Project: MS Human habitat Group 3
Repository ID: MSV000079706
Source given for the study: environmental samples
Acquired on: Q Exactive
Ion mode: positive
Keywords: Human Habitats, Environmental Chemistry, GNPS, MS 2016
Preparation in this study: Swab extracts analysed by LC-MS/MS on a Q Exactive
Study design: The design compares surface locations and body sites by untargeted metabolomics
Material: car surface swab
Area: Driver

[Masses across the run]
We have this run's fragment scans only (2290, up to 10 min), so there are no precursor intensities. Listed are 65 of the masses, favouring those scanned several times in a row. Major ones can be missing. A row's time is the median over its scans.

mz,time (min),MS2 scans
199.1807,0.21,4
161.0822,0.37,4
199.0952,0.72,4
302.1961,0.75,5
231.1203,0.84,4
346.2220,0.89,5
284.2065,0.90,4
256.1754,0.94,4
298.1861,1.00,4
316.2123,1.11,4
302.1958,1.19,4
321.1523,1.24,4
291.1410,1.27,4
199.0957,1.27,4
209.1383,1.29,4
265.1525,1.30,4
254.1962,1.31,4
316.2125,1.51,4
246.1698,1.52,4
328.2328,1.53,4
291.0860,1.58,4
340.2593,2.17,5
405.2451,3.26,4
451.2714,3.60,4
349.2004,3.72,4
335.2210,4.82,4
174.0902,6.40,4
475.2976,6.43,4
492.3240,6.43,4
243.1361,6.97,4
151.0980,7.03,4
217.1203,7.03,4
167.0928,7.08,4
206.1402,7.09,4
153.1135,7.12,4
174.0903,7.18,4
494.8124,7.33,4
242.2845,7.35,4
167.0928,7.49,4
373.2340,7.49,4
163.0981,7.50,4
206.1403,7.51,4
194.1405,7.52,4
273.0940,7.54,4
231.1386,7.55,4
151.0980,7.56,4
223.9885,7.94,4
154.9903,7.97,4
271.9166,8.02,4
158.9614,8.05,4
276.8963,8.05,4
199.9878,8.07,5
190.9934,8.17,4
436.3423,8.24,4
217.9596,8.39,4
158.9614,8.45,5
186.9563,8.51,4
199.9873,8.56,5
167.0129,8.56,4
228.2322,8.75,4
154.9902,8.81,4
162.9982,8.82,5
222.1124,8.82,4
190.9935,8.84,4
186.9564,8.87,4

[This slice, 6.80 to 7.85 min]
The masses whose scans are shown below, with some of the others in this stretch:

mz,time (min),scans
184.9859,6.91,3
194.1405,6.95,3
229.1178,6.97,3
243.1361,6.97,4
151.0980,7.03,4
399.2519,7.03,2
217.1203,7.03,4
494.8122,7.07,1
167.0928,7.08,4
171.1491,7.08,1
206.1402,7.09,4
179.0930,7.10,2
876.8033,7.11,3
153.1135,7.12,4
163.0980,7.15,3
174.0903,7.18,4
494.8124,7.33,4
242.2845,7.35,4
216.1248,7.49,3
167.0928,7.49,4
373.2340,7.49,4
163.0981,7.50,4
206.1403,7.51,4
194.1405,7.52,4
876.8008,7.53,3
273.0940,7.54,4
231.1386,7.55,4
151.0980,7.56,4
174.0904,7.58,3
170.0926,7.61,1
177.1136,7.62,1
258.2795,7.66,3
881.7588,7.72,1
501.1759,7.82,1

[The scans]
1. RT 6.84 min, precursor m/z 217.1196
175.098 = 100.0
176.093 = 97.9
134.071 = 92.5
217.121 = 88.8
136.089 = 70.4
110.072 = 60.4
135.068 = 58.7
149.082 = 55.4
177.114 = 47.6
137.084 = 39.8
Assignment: Ion formula probably C10H13N6+. A better scan would help confirm this.

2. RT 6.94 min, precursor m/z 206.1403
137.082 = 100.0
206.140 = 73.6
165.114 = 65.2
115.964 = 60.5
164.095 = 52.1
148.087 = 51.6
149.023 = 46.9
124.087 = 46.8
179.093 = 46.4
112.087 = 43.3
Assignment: Assigned product ions: 165.114 C8H13N4+, 148.087 C8H10N3+, 137.082 C6H9N4+. Ion formula probably C10H16N5+. Estimated probability 0.68.

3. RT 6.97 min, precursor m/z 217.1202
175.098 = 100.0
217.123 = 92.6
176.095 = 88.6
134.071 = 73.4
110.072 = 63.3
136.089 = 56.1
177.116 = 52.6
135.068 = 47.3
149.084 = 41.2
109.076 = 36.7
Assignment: Low-mass fragments fit 134.071 C7H8N3+, 109.076 C6H9N2+. No confident formula. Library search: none.

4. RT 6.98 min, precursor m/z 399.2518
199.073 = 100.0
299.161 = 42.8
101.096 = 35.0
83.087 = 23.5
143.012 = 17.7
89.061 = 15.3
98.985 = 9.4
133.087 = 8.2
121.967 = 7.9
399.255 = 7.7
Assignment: Low-mass fragments fit 101.096 C6H13O+. Ranked ion formulas (unconfirmed): C18H40O7P+ 0.14. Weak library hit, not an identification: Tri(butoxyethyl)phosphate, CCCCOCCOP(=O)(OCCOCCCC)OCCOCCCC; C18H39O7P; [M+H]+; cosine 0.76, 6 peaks.

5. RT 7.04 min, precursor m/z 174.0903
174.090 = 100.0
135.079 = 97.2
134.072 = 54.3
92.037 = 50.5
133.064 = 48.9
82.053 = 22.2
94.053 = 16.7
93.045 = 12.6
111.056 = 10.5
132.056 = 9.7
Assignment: Low-mass fragments fit 134.072 C7H8N3+, 132.056 C7H6N3+. No confident formula. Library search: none.

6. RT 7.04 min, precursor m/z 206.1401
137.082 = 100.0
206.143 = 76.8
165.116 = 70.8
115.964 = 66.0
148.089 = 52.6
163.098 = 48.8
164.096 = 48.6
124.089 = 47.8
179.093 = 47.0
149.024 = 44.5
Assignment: Low-mass fragments fit 137.082 C6H9N4+. No confident formula. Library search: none.

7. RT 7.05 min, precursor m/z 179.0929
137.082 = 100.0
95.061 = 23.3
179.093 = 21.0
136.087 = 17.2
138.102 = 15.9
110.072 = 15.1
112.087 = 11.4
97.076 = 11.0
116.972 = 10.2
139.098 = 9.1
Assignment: Losses from the precursor: C2H2O to 137.082, HNCO to 136.087. Assigned product ions: 137.082 C6H9N4+, 136.087 C7H10N3+, 110.072 C5H8N3+, 95.061 C5H7N2+. C8H11N4O+; most likely C8H10N4O as [M+H]+. No structure assigned. Estimated probability 0.84.

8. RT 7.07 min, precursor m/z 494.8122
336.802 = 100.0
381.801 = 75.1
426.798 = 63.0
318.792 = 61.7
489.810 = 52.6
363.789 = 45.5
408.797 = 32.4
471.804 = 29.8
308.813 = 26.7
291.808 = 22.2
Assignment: Likely inorganic or metal-containing ion. Estimated probability 0.80.

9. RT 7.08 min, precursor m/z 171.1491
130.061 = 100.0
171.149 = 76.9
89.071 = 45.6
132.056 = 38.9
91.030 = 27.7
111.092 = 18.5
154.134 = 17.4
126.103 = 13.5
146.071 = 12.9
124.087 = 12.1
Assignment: Ion formula probably C9H19N2O+. The call may need more than this one scan.

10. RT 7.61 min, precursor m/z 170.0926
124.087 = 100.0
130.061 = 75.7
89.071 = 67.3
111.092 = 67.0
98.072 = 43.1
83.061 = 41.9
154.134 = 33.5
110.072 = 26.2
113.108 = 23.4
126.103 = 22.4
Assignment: Losses from the precursor: CO2 to 126.103, CH2O2 to 124.087, C2H4O2 to 110.072. C7H12N3O2+; most likely C7H11N3O2 as [M+H]+. No structure assigned. Estimated probability 0.82.

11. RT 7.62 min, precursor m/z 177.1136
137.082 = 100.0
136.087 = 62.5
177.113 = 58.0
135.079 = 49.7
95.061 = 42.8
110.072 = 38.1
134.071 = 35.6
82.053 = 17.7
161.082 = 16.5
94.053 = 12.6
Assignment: The ion is C9H13N4+. A better scan would help confirm this. Estimated probability 0.97.

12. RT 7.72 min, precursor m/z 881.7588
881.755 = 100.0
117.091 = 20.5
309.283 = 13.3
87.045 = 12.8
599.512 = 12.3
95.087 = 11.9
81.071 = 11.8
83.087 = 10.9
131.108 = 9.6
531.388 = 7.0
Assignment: Ion formula probably C55H102NaO6+. Another ion of the same compound would help confirm this.

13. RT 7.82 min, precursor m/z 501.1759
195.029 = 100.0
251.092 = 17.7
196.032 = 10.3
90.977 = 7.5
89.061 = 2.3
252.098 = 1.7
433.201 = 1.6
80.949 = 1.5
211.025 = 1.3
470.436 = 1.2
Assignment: Ion formula probably C26H29O10+. Estimated probability 0.53.
Structure candidates for C26H28O10 [M+H]+, most likely first: 0.13 sideroxylonal A, CC(C)CC1c2c(O)c(C=O)c(O)c(C=O)c2OC(c2c(O)c(C=O)c(O)c(C=O)c2O)C1C(C)C | 0.87 other

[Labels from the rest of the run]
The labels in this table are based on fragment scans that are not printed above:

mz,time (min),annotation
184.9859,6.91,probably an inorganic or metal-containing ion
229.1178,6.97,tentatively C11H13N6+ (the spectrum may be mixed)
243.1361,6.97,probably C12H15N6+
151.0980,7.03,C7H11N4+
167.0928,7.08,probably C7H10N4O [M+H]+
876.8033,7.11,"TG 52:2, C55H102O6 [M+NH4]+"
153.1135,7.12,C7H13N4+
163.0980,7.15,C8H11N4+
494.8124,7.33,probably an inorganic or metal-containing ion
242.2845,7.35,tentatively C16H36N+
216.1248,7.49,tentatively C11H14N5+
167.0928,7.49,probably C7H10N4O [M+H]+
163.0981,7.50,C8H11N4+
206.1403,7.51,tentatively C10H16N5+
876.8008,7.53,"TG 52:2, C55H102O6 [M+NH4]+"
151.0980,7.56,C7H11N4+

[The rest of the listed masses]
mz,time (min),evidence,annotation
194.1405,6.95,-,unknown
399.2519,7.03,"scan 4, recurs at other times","unknown (perhaps background, or a peak's tail)"
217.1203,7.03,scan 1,tentatively C10H13N6+
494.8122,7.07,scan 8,probably an inorganic or metal-containing ion
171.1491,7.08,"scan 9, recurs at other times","tentatively C9H19N2O+ (perhaps background, or a peak's tail)"
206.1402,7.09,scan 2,tentatively C10H16N5+
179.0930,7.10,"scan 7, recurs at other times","probably C8H10N4O [M+H]+ (perhaps background, or a peak's tail)"
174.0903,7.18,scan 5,unknown
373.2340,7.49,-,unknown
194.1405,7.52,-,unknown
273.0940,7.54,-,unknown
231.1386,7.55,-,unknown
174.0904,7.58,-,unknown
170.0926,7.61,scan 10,probably C7H11N3O2 [M+H]+
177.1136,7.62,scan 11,probably C9H13N4+
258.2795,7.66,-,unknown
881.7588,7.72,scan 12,tentatively C55H102NaO6+
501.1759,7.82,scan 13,tentatively C26H29O10+